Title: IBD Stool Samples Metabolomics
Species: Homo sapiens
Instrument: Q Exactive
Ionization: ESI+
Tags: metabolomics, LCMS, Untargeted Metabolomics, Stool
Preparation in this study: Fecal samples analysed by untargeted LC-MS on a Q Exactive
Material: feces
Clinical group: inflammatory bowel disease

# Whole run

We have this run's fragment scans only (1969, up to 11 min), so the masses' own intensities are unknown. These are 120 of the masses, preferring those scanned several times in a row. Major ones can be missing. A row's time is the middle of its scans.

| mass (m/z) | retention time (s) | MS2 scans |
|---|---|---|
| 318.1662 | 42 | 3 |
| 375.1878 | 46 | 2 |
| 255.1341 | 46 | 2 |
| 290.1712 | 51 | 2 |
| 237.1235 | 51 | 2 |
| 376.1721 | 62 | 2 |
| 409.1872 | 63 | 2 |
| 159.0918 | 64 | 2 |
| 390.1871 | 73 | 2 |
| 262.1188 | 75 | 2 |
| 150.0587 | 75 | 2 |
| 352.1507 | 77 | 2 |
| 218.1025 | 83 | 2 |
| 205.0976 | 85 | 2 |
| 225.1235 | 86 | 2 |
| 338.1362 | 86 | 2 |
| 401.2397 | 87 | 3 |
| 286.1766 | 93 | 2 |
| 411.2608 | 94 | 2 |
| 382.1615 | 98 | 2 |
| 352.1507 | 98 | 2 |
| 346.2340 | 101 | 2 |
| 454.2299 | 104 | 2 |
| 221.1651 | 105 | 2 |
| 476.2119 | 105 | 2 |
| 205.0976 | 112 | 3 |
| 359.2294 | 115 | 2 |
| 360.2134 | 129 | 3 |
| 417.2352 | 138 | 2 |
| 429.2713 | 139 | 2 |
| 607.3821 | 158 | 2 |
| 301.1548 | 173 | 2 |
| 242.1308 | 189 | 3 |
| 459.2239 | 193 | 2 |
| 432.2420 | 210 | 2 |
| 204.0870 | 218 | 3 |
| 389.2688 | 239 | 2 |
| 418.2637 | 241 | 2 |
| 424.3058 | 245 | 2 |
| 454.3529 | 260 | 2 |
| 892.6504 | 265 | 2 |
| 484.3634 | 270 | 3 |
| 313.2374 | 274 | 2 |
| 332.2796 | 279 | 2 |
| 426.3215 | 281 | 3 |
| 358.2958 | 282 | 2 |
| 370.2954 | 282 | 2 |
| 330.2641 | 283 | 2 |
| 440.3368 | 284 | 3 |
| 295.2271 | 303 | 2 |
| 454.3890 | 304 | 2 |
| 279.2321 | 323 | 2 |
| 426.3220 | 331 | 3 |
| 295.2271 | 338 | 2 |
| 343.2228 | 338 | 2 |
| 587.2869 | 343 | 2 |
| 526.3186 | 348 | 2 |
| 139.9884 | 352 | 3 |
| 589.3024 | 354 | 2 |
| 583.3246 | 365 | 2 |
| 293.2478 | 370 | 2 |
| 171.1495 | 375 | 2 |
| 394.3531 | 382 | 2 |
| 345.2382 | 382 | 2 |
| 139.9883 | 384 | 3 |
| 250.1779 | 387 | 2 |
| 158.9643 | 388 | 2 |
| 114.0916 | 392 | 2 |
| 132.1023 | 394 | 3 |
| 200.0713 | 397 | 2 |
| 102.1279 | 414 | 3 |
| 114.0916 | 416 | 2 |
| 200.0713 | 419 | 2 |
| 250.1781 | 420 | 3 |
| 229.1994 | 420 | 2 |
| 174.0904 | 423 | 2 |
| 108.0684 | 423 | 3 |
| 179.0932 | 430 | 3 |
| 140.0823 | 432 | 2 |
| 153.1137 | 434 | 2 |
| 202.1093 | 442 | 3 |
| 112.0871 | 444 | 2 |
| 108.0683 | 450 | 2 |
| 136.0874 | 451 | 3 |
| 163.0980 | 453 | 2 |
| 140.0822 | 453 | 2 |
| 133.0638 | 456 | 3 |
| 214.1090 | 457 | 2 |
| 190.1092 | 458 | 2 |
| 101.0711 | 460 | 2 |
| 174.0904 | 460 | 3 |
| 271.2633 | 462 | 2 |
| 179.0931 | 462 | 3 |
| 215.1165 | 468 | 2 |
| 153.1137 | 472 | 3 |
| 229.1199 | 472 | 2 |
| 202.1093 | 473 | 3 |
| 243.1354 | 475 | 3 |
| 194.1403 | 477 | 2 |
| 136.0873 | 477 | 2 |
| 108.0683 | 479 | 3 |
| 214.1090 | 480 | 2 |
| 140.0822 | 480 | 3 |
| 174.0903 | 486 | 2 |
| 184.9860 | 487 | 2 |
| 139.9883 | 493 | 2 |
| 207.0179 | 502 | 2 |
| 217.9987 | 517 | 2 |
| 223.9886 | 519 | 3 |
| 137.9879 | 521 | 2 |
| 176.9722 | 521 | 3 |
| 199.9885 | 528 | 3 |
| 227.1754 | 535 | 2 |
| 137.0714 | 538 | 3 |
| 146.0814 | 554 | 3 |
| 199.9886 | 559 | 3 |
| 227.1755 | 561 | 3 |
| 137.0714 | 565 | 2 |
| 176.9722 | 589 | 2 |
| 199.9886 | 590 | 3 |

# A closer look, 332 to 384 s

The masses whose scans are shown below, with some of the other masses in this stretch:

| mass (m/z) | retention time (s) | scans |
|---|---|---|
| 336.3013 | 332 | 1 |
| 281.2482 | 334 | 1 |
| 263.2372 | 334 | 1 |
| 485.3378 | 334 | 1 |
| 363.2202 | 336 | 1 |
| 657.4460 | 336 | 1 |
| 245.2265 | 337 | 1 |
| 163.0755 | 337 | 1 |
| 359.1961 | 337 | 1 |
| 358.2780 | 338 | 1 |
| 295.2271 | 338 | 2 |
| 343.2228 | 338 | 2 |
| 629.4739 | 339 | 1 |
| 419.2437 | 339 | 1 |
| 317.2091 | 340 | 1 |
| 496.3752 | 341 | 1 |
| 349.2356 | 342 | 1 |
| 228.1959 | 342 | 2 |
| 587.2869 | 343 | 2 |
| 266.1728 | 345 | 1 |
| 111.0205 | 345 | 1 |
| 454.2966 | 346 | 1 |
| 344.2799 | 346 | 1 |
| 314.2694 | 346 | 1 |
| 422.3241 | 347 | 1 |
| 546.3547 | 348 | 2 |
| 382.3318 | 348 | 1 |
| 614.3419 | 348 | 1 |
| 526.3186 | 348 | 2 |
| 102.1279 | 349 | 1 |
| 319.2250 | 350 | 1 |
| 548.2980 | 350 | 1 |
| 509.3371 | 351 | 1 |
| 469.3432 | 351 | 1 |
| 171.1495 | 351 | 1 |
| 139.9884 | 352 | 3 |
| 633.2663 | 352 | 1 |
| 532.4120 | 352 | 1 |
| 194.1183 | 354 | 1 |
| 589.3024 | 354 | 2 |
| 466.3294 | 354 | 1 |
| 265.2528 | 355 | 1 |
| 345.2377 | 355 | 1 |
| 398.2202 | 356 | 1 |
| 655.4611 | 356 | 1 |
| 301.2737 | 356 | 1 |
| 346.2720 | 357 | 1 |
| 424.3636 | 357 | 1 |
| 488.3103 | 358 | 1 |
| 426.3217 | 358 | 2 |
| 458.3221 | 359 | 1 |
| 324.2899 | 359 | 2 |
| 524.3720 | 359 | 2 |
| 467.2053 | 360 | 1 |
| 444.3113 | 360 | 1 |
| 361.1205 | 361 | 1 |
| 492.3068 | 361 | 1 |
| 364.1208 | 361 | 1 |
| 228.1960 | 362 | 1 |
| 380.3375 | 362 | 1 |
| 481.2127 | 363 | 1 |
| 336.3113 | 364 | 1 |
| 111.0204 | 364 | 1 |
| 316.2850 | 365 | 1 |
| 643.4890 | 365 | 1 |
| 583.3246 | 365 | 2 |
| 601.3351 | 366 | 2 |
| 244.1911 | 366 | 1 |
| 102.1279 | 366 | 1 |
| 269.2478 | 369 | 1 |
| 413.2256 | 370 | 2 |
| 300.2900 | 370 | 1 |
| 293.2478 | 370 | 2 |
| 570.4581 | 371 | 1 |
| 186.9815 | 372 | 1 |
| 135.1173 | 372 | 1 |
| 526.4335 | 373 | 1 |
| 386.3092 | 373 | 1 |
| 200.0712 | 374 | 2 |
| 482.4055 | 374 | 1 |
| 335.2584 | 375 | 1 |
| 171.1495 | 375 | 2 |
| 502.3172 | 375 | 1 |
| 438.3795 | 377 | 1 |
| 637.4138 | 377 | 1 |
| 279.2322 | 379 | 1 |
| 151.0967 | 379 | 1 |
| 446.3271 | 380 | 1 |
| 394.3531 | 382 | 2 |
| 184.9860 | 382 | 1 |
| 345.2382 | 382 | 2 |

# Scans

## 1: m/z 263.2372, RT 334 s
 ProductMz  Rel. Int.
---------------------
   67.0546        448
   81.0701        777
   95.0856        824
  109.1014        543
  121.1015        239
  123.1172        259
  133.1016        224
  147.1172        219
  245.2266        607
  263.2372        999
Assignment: Composition C18H31O+; not identified further. Confidence 1.00. Likely class: Fatty Acyls.
Peaks: 67.0546 C5H7+; 81.0701 C6H9+; 95.0856 C7H11+; 109.1014 C8H13+; 121.1015 C9H13+; 123.1172 C9H15+; 133.1016 C10H13+; 147.1172 C11H15+; 245.2266 C18H29+ (H2O lost); 263.2372 C18H31O+ (precursor)

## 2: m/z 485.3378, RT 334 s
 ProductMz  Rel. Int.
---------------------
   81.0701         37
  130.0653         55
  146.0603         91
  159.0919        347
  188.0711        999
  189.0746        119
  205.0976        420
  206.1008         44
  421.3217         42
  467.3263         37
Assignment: C29H45N2O4+; most likely C29H44N2O4 as [M+H]+. No structure assigned. Confidence 0.91. Likely class: Carboxylic acids and derivatives.
Peaks: 130.0653 C9H8N+; 146.0603 C9H8NO+; 159.0919 C10H11N2+; 188.0711 C11H10NO2+; 205.0976 C11H13N2O2+; 421.3217 C28H41N2O+ (CH2O2 + H2O lost)

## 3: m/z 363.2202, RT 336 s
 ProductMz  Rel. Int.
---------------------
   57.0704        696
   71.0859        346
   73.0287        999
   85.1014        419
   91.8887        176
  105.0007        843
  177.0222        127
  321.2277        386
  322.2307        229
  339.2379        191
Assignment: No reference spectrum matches. Ranked ion formulas (unconfirmed): C18H35O5S+, score 0.79. Top candidate: [M+H]+ of C18H34O5S. Assuming C18H35O5S+: assigned ions: 177.0222 C6H9O4S+, 105.0007 C3H5O2S+, 85.1014 C6H13+, 73.0287 C3H5O2+, 71.0859 C5H11+, 57.0704 C4H9+.

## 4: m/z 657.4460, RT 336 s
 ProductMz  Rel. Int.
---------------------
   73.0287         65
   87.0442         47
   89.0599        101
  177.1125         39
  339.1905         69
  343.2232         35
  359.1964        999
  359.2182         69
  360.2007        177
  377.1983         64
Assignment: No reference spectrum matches. No confident formula. Low-mass fragments fit 89.0599 C4H9O2+, 73.0287 C3H5O2+.

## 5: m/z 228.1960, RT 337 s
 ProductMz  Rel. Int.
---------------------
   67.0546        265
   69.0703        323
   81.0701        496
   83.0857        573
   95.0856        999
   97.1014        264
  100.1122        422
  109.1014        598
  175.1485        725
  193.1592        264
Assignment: Composition C13H26NO2+; not identified further. Confidence 1.00. Likely class: Fatty Acyls.
Peaks: 67.0546 C5H7+; 69.0703 C5H9+; 81.0701 C6H9+; 83.0857 C6H11+; 95.0856 C7H11+; 97.1014 C7H13+; 100.1122 C6H14N+; 109.1014 C8H13+; 175.1485 C13H19+ (2 H2O + NH3 lost); 193.1592 C13H21O+ (H2O + NH3 lost)

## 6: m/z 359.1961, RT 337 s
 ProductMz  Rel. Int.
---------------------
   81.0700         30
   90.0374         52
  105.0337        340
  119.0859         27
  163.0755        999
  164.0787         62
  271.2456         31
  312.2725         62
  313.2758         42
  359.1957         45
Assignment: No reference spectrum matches. Ranked ion formulas (unconfirmed): C20H27N2O4+, score 0.12.

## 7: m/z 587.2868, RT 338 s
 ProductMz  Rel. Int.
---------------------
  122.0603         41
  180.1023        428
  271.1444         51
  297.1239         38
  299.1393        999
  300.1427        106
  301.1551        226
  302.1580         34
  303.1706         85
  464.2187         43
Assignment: C33H39N4O6+; most likely C33H38N4O6 as [M+H]+. No structure assigned. Confidence 0.98. Likely class: Tetrapyrroles and derivatives.
Structure candidates for C33H38N4O6 [M+H]+, most likely first: C=CC1=C(C)C(=Cc2[nH]c(Cc3[nH]c(CC4NC(=O)C(C)=C4C=C)c(C)c3CCC(=O)O)c(CCC(=O)O)c2C)NC1=O: 0.44; none of these: 0.56
Peaks: 122.0603 C7H8NO+; 180.1023 C10H14NO2+; 271.1444 C16H19N2O2+; 299.1393 C17H19N2O3+; 301.1551 C17H21N2O3+; 303.1706 C17H23N2O3+; 464.2187 C26H30N3O5+

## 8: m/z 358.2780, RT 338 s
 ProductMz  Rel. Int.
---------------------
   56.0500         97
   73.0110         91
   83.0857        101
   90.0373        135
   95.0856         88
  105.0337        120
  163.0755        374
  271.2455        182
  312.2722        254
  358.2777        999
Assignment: Tentative composition C20H40NO2S+. Confidence 0.84.
Peaks: 56.0500 C3H6N+; 73.0110 C3H5S+; 83.0857 C6H11+; 90.0373 C3H8NS+; 95.0856 C7H11+; 105.0337 C7H5O+; 271.2455 C17H35S+ (C3H5NO2 lost); 312.2722 C19H38NS+ (CH2O2 lost); 358.2777 C20H40NO2S+ (precursor)

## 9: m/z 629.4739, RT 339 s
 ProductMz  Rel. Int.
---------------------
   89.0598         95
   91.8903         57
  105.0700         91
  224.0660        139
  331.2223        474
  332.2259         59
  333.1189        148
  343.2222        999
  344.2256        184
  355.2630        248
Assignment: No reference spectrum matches. No confident formula. Low-mass fragments fit 105.0700 C8H9+, 89.0598 C4H9O2+.

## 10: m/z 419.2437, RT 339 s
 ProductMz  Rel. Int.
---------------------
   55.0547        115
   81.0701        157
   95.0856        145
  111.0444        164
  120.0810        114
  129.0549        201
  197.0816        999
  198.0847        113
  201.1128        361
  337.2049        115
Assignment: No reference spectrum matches. No confident formula. Low-mass fragments fit 129.0549 C6H9O3+, 120.0810 C8H10N+, 111.0444 C6H7O2+, 95.0856 C7H11+, 81.0701 C6H9+, 55.0547 C4H7+.

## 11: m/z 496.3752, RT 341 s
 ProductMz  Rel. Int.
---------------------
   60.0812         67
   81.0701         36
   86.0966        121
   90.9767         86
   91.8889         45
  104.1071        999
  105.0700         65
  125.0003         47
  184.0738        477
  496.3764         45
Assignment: Likely the lipid LPC O-17:0 (C25H54NO6P, [M+H]+). Confidence 0.77.
Peaks: 60.0812 C3H10N+; 86.0966 C5H12N+; 104.1071 C5H14NO+; 105.0700 C8H9+; 125.0003 C2H6O4P+; 184.0738 C5H15NO4P+; 496.3764 C25H55NO6P+ (precursor)

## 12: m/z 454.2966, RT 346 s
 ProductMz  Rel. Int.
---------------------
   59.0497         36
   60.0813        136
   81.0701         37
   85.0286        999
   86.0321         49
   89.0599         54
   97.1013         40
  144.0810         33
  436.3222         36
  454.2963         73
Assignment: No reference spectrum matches. Ranked ion formulas (unconfirmed): C28H40NO4+, score 0.30. Low-mass fragments fit 89.0599 C4H9O2+, 85.0286 C4H5O2+, 60.0813 C3H10N+. Possible markers: 85.0286 (the acylcarnitine marker).

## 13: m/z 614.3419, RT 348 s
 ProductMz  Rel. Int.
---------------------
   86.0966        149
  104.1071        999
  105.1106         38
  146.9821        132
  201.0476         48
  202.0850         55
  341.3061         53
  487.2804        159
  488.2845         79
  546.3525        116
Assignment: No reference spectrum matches. No confident formula. Low-mass fragments fit 104.1071 C5H14NO+, 86.0966 C5H12N+. Possible markers: 104.1071 (choline).

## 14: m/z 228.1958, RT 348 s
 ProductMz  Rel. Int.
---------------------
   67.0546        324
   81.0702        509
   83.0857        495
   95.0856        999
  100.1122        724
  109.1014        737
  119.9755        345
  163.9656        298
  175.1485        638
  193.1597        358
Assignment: Composition C13H26NO2+; not identified further. Confidence 1.00.
Peaks: 67.0546 C5H7+; 81.0702 C6H9+; 83.0857 C6H11+; 95.0856 C7H11+; 100.1122 C6H14N+; 109.1014 C8H13+; 175.1485 C13H19+ (2 H2O + NH3 lost); 193.1597 C13H21O+ (H2O + NH3 lost)

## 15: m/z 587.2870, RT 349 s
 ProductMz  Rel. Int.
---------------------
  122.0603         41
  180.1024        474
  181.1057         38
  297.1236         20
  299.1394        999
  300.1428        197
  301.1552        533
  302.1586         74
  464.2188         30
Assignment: C33H39N4O6+; most likely C33H38N4O6 as [M+H]+. No structure assigned. Confidence 0.98. Likely class: Tetrapyrroles and derivatives.
Structure candidates for C33H38N4O6 [M+H]+, most likely first: C=CC1=C(C)C(=Cc2[nH]c(Cc3[nH]c(CC4NC(=O)C(C)=C4C=C)c(C)c3CCC(=O)O)c(CCC(=O)O)c2C)NC1=O: 0.44; none of these: 0.56
Peaks: 122.0603 C7H8NO+; 180.1024 C10H14NO2+; 299.1394 C17H19N2O3+; 301.1552 C17H21N2O3+

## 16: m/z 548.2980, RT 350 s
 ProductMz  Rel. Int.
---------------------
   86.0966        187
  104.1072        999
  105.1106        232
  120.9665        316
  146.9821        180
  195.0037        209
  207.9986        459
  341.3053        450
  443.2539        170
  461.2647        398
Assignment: A weak lead: LPS 18:0, C24H48NO9P, [M+Na]+. Confidence 0.67.
Peaks: 86.0966 C5H12N+; 104.1072 C5H14NO+; 146.9821 C2H5NaO4P+; 195.0037 C3H9NaO6P+; 207.9986 C3H8NNaO6P+; 341.3053 C21H41O3+; 443.2539 C21H41NaO6P+; 461.2647 C21H43NaO7P+ (C3H5NO2 lost)

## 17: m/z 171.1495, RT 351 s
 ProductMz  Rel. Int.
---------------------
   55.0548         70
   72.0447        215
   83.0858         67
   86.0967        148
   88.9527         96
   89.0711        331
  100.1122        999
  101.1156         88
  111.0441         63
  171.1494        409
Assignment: C9H19N2O+; most likely C9H18N2O as [M+H]+. No structure assigned. Confidence 0.92.
Structure candidates for C9H18N2O [M+H]+, most likely first: 3-amino-N-cyclohexylpropanamide, NCCC(=O)NC1CCCCC1: 0.04; 1-Cyclohexyl-3-ethylurea, CCNC(=O)NC1CCCCC1: 0.04; 2-amino-N-cyclohexylpropanamide, CC(N)C(=O)NC1CCCCC1: 0.03; none of these: 0.89
Peaks: 55.0548 C4H7+; 72.0447 C3H6NO+ (C6H13N lost); 83.0858 C6H11+ (C3H8N2O lost); 86.0967 C5H12N+ (C4H7NO lost); 89.0711 C3H9N2O+ (C6H10 lost); 100.1122 C6H14N+ (C3H5NO lost); 171.1494 C9H19N2O+ (precursor)

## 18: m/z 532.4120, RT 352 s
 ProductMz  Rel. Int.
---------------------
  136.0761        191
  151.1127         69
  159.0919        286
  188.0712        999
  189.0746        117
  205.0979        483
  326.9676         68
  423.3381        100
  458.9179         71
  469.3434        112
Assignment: Tentative composition C31H54N3O4+. Confidence 0.74. Likely class: Carboxylic acids and derivatives.
Structure candidates for C31H50N2O4 [M+NH4]+, most likely first: CCCCCCCCCCCCCCCCCC(O)CC(=O)NC(Cc1c[nH]c2ccccc12)C(=O)O (in silico): 0.17; none of these: 0.83
Peaks: 136.0761 C8H10NO+; 151.1127 C10H15O+; 159.0919 C10H11N2+; 188.0712 C11H10NO2+; 205.0979 C11H13N2O2+; 423.3381 C28H43N2O+; 469.3434 C29H45N2O3+

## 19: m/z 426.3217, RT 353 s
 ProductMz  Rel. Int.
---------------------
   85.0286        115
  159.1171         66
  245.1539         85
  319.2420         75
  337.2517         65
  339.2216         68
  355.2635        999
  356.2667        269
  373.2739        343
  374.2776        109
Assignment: C24H40O5, [M+NH4]+: cholic acid or an isomer (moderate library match). CC(CCC(=O)O)C1CCC2C3C(O)CC4CC(O)CCC4(C)C3CC(O)C12C. Class: Lipids and lipid-like molecules / Steroids and steroid derivatives.
Peaks: 159.1171 C12H15+; 355.2635 C24H35O2+; 373.2739 C24H37O3+ (2 H2O + NH3 lost)

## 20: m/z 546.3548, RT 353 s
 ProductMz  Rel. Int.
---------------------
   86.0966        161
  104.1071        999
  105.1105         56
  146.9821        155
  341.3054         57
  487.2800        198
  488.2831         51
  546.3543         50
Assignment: C26H54NNaO7P+; most likely C26H54NO7P as [M+Na]+. No structure assigned. Confidence 0.99. Likely class: Glycerophospholipids.
Peaks: 86.0966 C5H12N+; 104.1071 C5H14NO+; 146.9821 C2H5NaO4P+; 341.3054 C21H41O3+; 487.2800 C23H45NaO7P+ (C3H9N lost); 546.3543 C26H54NNaO7P+ (precursor)

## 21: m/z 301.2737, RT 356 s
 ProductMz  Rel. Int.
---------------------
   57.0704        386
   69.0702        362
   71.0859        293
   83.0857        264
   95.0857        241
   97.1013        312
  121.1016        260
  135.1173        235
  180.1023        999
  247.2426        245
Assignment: C18H37O3+; most likely C18H36O3 as [M+H]+. No structure assigned. Confidence 0.97. Likely class: Fatty Acyls.
Structure candidates for C18H36O3 [M+H]+, most likely first: 18-hydroxyoctadecanoic acid, O=C(O)CCCCCCCCCCCCCCCCCO: 0.13; 10(S)-Hydroxyoctadecanoic acid, CCCCCCCCC(O)CCCCCCCCC(=O)O: 0.07; none of these: 0.80
Peaks: 57.0704 C4H9+; 69.0702 C5H9+; 71.0859 C5H11+; 83.0857 C6H11+; 95.0857 C7H11+; 97.1013 C7H13+; 121.1016 C9H13+; 135.1173 C10H15+; 247.2426 C18H31+ (3 H2O lost)

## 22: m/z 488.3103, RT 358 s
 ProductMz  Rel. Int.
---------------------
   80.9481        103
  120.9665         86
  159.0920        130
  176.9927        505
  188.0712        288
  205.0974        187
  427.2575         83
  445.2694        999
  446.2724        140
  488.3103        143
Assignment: A weak lead: LPE O-18:1, C23H48NO6P, [M+Na]+. Confidence 0.68.
Peaks: 176.9927 C3H7NaO5P+; 205.0974 C7H19NaO3P+; 445.2694 C21H43NaO6P+ (C2H5N lost); 488.3103 C23H48NNaO6P+ (precursor)

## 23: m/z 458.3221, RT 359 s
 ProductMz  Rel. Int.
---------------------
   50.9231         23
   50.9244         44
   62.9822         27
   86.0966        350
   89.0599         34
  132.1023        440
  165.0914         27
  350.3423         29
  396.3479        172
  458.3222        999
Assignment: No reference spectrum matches. No confident formula. Low-mass fragments fit 132.1023 C6H14NO2+, 89.0599 C4H9O2+, 86.0966 C5H12N+. Possible markers: 86.0966 (leucine or isoleucine immonium).

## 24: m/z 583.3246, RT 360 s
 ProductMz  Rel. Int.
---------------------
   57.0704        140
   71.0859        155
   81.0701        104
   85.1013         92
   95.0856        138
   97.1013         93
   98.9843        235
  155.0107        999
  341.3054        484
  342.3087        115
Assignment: Likely the lipid LPI 18:0 (C27H53O12P, [M+H-H2O]+). Confidence 0.80.
Peaks: 57.0704 C4H9+; 71.0859 C5H11+; 81.0701 C6H9+; 85.1013 C6H13+; 95.0856 C7H11+; 97.1013 C7H13+; 98.9843 H4O4P+; 155.0107 C3H8O5P+; 341.3054 C21H41O3+

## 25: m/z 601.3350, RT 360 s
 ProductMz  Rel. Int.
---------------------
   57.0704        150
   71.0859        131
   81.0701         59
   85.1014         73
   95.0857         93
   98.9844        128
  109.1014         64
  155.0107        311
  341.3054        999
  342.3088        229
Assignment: Comes out with scan 24, and the two masses fit one molecule, C27H53O12P, as [M+H-H2O]+ there and [M+H]+ here. Likely the lipid LPI 18:0 (C27H53O12P, [M+H]+). Confidence 0.73.
Peaks: 57.0704 C4H9+; 71.0859 C5H11+; 81.0701 C6H9+; 85.1014 C6H13+; 95.0857 C7H11+; 98.9844 H4O4P+; 109.1014 C8H13+; 155.0107 C3H8O5P+; 341.3054 C21H41O3+

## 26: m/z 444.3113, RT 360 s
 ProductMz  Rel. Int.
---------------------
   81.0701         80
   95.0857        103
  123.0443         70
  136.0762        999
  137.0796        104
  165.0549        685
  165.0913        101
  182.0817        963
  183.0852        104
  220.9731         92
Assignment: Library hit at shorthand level: FA 18:2 amide of tyrosine | C27H41NO4 | [M+H]+. Compound class: N-acyl amide.
Peaks: 81.0701 C6H9+; 95.0857 C7H11+; 123.0443 C7H7O2+; 136.0762 C8H10NO+; 165.0549 C9H9O3+; 182.0817 C9H12NO3+

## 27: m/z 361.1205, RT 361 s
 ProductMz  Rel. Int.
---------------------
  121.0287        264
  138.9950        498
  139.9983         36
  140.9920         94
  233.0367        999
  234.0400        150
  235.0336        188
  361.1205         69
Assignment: [M+H]+ of C20H21ClO4, probably Fenofibrate, CC(C)OC(=O)C(C)(C)Oc1ccc(C(=O)c2ccc(Cl)cc2)cc1. Confidence 0.86. Likely class: Benzene and substituted derivatives.
Structure candidates for C20H21ClO4 [M+H]+, most likely first: Fenofibrate, CC(C)OC(=O)C(C)(C)Oc1ccc(C(=O)c2ccc(Cl)cc2)cc1: 0.86; propyl 2-[4-(4-chlorobenzoyl)phenoxy]-2-methylpropanoate, CCCOC(=O)C(C)(C)Oc1ccc(C(=O)c2ccc(Cl)cc2)cc1: 0.06; none of these: 0.08
Peaks: 121.0287 C7H5O2+; 138.9950 C7H4ClO+; 233.0367 C13H10ClO2+; 361.1205 C20H22ClO4+ (precursor)

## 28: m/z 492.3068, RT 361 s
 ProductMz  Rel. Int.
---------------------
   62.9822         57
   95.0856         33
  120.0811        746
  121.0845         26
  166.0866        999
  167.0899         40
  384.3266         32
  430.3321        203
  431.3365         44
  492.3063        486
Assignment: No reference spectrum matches. Ranked ion formulas (unconfirmed): C26H42N3O6+, score 0.32. Low-mass fragments fit 120.0811 C8H10N+. Possible markers: 120.0811 (phenylalanine immonium).

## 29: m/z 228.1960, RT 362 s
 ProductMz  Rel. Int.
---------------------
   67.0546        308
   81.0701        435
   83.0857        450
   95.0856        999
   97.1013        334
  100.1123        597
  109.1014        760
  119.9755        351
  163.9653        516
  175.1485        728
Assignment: Composition C13H26NO2+; not identified further. Confidence 1.00.
Peaks: 67.0546 C5H7+; 81.0701 C6H9+; 83.0857 C6H11+; 95.0856 C7H11+; 97.1013 C7H13+; 100.1123 C6H14N+; 109.1014 C8H13+; 175.1485 C13H19+ (2 H2O + NH3 lost)

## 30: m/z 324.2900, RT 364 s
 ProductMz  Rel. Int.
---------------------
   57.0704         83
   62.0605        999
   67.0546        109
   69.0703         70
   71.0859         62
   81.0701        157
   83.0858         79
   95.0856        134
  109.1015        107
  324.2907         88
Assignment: Lipid NAE 18:2 (C20H37NO2, [M+H]+); chains and positions are not fixed. Confidence 0.96.
Peaks: 57.0704 C4H9+; 62.0605 C2H8NO+; 67.0546 C5H7+; 69.0703 C5H9+; 71.0859 C5H11+; 81.0701 C6H9+; 83.0858 C6H11+; 95.0856 C7H11+; 109.1015 C8H13+; 324.2907 C20H38NO2+ (precursor)

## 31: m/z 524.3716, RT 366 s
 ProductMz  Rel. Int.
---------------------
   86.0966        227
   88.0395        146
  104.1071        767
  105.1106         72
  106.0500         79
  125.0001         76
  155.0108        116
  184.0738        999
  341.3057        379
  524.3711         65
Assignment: LPC 18:0, C26H54NO7P, [M+H]+; lysophosphatidylcholine by its class-specific fragments.
Peaks: 86.0966 C5H12N+; 88.0395 C3H6NO2+; 104.1071 C5H14NO+; 106.0500 C3H8NO3+; 125.0001 C2H6O4P+; 155.0108 C3H8O5P+; 184.0738 C5H15NO4P+; 341.3057 C21H41O3+; 524.3711 C26H55NO7P+ (precursor)

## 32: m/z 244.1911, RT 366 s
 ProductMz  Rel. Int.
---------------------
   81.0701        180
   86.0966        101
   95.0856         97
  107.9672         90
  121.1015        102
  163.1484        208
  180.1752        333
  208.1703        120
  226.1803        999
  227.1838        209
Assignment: C13H26NO3+; most likely C13H25NO3 as [M+H]+. No structure assigned. Confidence 0.96. Likely class: Fatty Acyls.
Structure candidates for C13H25NO3 [M+H]+, most likely first: 13-amino-13-oxotridecanoic acid, NC(=O)CCCCCCCCCCCC(=O)O (in silico): 0.21; none of these: 0.79
Peaks: 81.0701 C6H9+; 86.0966 C5H12N+; 95.0856 C7H11+; 121.1015 C9H13+; 163.1484 C12H19+; 180.1752 C12H22N+ (CH2O2 + H2O lost); 208.1703 C13H22NO+ (2 H2O lost); 226.1803 C13H24NO2+ (H2O lost)

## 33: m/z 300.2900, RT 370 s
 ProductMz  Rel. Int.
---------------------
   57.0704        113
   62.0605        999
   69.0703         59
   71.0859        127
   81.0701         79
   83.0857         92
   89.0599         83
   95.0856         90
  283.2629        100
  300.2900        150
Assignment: [M+H]+ of Palmitoylethanolamide (C18H37NO2); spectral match. CCCCCCCCCCCCCCCC(=O)NCCO The spectrum does not place double bonds or branches. Compound class: Organic acids and derivatives / Carboximidic acids and derivatives.
Peaks: 57.0704 C4H9+; 62.0605 C2H8NO+; 69.0703 C5H9+; 71.0859 C5H11+; 81.0701 C6H9+; 83.0857 C6H11+; 95.0856 C7H11+; 283.2629 C18H35O2+ (NH3 lost); 300.2900 C18H38NO2+ (precursor)

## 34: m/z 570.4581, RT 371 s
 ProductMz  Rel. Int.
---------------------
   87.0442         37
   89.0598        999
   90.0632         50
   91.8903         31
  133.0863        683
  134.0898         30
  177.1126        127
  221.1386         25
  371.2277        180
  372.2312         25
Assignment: C29H64NO9+; most likely C29H60O9 as [M+NH4]+. No structure assigned. Confidence 0.96. Likely class: Organooxygen compounds.
Structure candidates for C29H60O9 [M+NH4]+, most likely first: CCCCCCCCCCCC(C)OCCOCCOCCOCCOCCOCCOCCOCCO: 0.26; CCCCCCCCCCCCCOCCOCCOCCOCCOCCOCCOCCOCCO: 0.14; CCCCCCCCCCC(CC)OCCOCCOCCOCCOCCOCCOCCOCCO (in silico): 0.04; CCCCCCC(CCCCCC)OCCOCCOCCOCCOCCOCCOCCOCCO (in silico): 0.03; none of these: 0.53
Peaks: 89.0598 C4H9O2+; 133.0863 C6H13O3+; 177.1126 C8H17O4+; 371.2277 C16H35O9+

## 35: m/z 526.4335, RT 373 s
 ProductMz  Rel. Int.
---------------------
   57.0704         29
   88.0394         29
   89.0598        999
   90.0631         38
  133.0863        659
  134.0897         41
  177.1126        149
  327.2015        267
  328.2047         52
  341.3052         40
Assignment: C27H60NO8+; most likely C27H56O8 as [M+NH4]+. No structure assigned. Confidence 0.98. Likely class: Organooxygen compounds.
Structure candidates for C27H56O8 [M+NH4]+, most likely first: CCCCCCCCCCCCCOCCOCCOCCOCCOCCOCCOCCO: 0.19; CCCCCCCCCCCC(C)OCCOCCOCCOCCOCCOCCOCCO (in silico): 0.10; none of these: 0.71
Peaks: 327.2015 C14H31O8+

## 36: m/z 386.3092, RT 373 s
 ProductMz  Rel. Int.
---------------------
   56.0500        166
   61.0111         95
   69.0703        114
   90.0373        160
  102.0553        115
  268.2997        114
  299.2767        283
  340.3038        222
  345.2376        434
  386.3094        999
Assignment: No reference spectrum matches. No confident formula. Mass differences fit CH2O2 to 340.3038. Low-mass fragments fit 102.0553 C4H8NO2+, 69.0703 C5H9+, 56.0500 C3H6N+.

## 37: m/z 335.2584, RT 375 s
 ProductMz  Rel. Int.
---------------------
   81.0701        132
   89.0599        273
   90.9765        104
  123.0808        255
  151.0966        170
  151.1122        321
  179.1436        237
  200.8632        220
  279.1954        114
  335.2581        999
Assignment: Tentative composition C21H35O3+. Confidence 0.87.
Peaks: 81.0701 C6H9+; 123.0808 C8H11O+; 151.1122 C10H15O+; 179.1436 C12H19O+; 279.1954 C17H27O3+ (C4H8 lost); 335.2581 C21H35O3+ (precursor)

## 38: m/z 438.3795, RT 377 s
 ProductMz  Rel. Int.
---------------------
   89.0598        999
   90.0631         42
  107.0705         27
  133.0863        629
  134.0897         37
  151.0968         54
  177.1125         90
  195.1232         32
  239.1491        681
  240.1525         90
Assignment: C23H52NO6+; most likely C23H48O6 as [M+NH4]+. No structure assigned. Confidence 0.90. Likely class: Organooxygen compounds.
Structure candidates for C23H48O6 [M+NH4]+, most likely first: 2-[2-[2-[2-(2-tridecoxyethoxy)ethoxy]ethoxy]ethoxy]ethanol, CCCCCCCCCCCCCOCCOCCOCCOCCOCCO: 0.13; CCCCCCCCCCCC(C)OCCOCCOCCOCCOCCO (in silico): 0.08; CCCCCCCC(CCCCC)OCCOCCOCCOCCOCCO: 0.03; none of these: 0.76
Peaks: 151.0968 C6H15O4+; 239.1491 C10H23O6+

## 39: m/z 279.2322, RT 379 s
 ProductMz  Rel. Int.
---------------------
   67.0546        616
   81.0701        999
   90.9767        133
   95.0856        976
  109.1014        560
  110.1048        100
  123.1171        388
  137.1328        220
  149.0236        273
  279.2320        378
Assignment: Composition C18H31O2+; not identified further. Confidence 1.00. Likely class: Fatty Acyls.
Peaks: 67.0546 C5H7+; 81.0701 C6H9+; 95.0856 C7H11+; 109.1014 C8H13+; 123.1171 C9H15+; 137.1328 C10H17+; 279.2320 C18H31O2+ (precursor)

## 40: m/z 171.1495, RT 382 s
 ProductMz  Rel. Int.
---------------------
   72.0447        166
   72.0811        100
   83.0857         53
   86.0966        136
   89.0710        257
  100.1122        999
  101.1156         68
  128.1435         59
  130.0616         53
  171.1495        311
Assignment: C9H19N2O+; most likely C9H18N2O as [M+H]+. No structure assigned. Confidence 0.93.
Structure candidates for C9H18N2O [M+H]+, most likely first: 3-amino-N-cyclohexylpropanamide, NCCC(=O)NC1CCCCC1: 0.04; 1-Cyclohexyl-3-ethylurea, CCNC(=O)NC1CCCCC1: 0.04; 2-amino-N-cyclohexylpropanamide, CC(N)C(=O)NC1CCCCC1: 0.03; none of these: 0.89
Peaks: 72.0447 C3H6NO+ (C6H13N lost); 72.0811 C4H10N+ (C5H9NO lost); 83.0857 C6H11+ (C3H8N2O lost); 86.0966 C5H12N+ (C4H7NO lost); 89.0710 C3H9N2O+ (C6H10 lost); 100.1122 C6H14N+ (C3H5NO lost); 128.1435 C8H18N+ (HNCO lost); 171.1495 C9H19N2O+ (precursor)

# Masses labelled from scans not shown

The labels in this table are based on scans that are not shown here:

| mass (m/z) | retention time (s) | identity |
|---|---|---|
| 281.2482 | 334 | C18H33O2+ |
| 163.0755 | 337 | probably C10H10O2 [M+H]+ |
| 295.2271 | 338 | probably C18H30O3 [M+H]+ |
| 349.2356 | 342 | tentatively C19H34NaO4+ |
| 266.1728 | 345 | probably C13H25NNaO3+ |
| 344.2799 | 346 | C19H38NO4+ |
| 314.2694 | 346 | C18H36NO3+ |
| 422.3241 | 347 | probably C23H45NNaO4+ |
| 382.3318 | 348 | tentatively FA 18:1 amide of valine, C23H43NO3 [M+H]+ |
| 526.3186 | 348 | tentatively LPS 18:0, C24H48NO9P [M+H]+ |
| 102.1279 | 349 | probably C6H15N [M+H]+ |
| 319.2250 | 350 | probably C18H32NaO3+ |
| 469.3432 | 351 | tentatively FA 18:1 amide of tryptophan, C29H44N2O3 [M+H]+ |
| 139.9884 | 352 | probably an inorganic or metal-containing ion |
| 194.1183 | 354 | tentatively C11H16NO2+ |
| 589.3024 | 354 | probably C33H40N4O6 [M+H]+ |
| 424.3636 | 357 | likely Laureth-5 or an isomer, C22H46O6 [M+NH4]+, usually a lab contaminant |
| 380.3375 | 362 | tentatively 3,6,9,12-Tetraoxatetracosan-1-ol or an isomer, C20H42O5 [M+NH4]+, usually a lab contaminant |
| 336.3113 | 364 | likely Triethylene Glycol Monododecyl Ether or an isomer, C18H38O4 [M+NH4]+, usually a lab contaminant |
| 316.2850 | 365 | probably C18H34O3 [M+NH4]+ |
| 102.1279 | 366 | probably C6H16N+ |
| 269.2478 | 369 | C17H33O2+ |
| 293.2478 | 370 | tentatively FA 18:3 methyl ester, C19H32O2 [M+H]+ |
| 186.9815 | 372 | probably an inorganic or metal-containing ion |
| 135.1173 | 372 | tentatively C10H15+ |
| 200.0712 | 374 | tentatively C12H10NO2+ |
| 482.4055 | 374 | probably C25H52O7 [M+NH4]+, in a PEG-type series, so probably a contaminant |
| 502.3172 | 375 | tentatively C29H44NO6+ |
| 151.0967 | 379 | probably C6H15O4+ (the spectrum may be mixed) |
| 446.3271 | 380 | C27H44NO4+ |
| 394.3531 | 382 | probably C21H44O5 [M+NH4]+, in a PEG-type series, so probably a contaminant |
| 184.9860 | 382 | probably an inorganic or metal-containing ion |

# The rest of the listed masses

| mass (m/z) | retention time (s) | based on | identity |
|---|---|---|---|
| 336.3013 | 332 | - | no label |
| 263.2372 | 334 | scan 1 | C18H31O+ |
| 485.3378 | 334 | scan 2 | probably C29H44N2O4 [M+H]+ |
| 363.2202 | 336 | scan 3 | no label |
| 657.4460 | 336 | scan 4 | no label |
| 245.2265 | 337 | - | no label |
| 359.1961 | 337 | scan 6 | no label |
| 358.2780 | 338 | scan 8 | tentatively C20H40NO2S+ |
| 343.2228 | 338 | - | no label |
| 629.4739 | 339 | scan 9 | no label |
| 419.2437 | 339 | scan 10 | no label |
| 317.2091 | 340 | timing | probably [M+Na]+ of the molecule that gives 295.2271 (C18H30O3) |
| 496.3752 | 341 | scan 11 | likely LPC O-17:0, C25H54NO6P [M+H]+ |
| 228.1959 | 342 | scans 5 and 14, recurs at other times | C13H26NO2+ (perhaps background, or a peak's tail) |
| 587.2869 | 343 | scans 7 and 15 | probably C33H38N4O6 [M+H]+ |
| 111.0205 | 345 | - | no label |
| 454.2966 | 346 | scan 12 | no label |
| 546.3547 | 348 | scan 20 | probably C26H54NO7P [M+Na]+ |
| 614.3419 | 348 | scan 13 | no label |
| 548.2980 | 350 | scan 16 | tentatively LPS 18:0, C24H48NO9P [M+Na]+ |
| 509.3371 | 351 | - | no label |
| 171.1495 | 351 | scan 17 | probably C9H18N2O [M+H]+ |
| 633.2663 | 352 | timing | probably [M+2Na-H]+ of the molecule that gives 589.3024 (C33H40N4O6) |
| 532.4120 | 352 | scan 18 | tentatively C31H54N3O4+ |
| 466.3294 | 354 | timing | probably [M+H]+ of the molecule that gives 488.3103 (tentatively LPE O-18:1) |
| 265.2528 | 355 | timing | probably [M+H-2H2O]+ of the molecule that gives 301.2737 (C18H36O3) |
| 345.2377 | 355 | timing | probably [M+2Na-H]+ of the molecule that gives 301.2737 (C18H36O3) |
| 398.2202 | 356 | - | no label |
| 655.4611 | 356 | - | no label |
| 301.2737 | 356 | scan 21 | probably C18H36O3 [M+H]+ |
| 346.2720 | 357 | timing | probably [M+Na]+ of the molecule that gives 324.2899 (NAE 18:2) |
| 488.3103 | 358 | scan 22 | tentatively LPE O-18:1, C23H48NO6P [M+Na]+ |
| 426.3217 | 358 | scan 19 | tentatively cholic acid or an isomer, C24H40O5 [M+NH4]+ |
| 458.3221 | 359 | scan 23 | no label |
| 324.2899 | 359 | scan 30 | NAE 18:2, C20H37NO2 [M+H]+ |
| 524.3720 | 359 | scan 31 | LPC 18:0, C26H54NO7P [M+H]+ |
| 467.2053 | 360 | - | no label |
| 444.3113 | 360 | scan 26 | putatively FA 18:2 amide of tyrosine, C27H41NO4 [M+H]+ |
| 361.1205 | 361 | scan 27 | likely Fenofibrate, C20H21ClO4 [M+H]+ |
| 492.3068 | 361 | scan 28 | no label |
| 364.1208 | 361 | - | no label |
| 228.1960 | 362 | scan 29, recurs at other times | C13H26NO2+ (perhaps background, or a peak's tail) |
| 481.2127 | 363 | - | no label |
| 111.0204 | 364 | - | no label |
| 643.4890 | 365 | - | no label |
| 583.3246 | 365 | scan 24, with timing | probably [M+H-H2O]+ of the molecule that gives 601.3351 (likely LPI 18:0) |
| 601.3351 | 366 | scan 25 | likely LPI 18:0, C27H53O12P [M+H]+ |
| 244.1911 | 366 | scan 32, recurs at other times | probably C13H25NO3 [M+H]+ (perhaps background, or a peak's tail) |
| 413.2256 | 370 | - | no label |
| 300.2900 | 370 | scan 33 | putatively Palmitoylethanolamide or an isomer, C18H37NO2 [M+H]+ |
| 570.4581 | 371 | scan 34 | probably C29H60O9 [M+NH4]+, in a PEG-type series, so probably a contaminant |
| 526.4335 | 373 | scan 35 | probably C27H56O8 [M+NH4]+, in a PEG-type series, so probably a contaminant |
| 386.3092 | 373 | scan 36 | no label |
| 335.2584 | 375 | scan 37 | tentatively C21H35O3+ |
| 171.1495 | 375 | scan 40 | probably C9H18N2O [M+H]+ |
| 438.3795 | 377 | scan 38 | probably C23H48O6 [M+NH4]+, in a PEG-type series, so probably a contaminant |
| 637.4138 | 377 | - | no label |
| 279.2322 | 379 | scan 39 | C18H31O2+ |
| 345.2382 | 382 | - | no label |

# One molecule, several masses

- At 338 s, 2 masses probably come from one molecule, C18H30O3: 295.2271 [M+H]+ and 317.2091 [M+Na]+.
- At 354 s, 2 masses probably come from one molecule, C33H40N4O6: 589.3024 [M+H]+ and 633.2663 [M+2Na-H]+.
- At 356 s, 3 masses probably come from one molecule, C18H36O3: 301.2737 [M+H]+, 265.2528 [M+H-2H2O]+ and 345.2377 [M+2Na-H]+.
- At 358 s, 2 masses probably come from one molecule, tentatively LPE O-18:1 (C23H48NO6P): 488.3103 [M+Na]+ and 466.3294 [M+H]+.
- At 359 s, 2 masses probably come from one molecule, NAE 18:2 (C20H37NO2): 324.2899 [M+H]+ and 346.2720 [M+Na]+.
- At 366 s, 2 masses probably come from one molecule, likely LPI 18:0 (C27H53O12P): 601.3351 [M+H]+ and 583.3246 [M+H-H2O]+.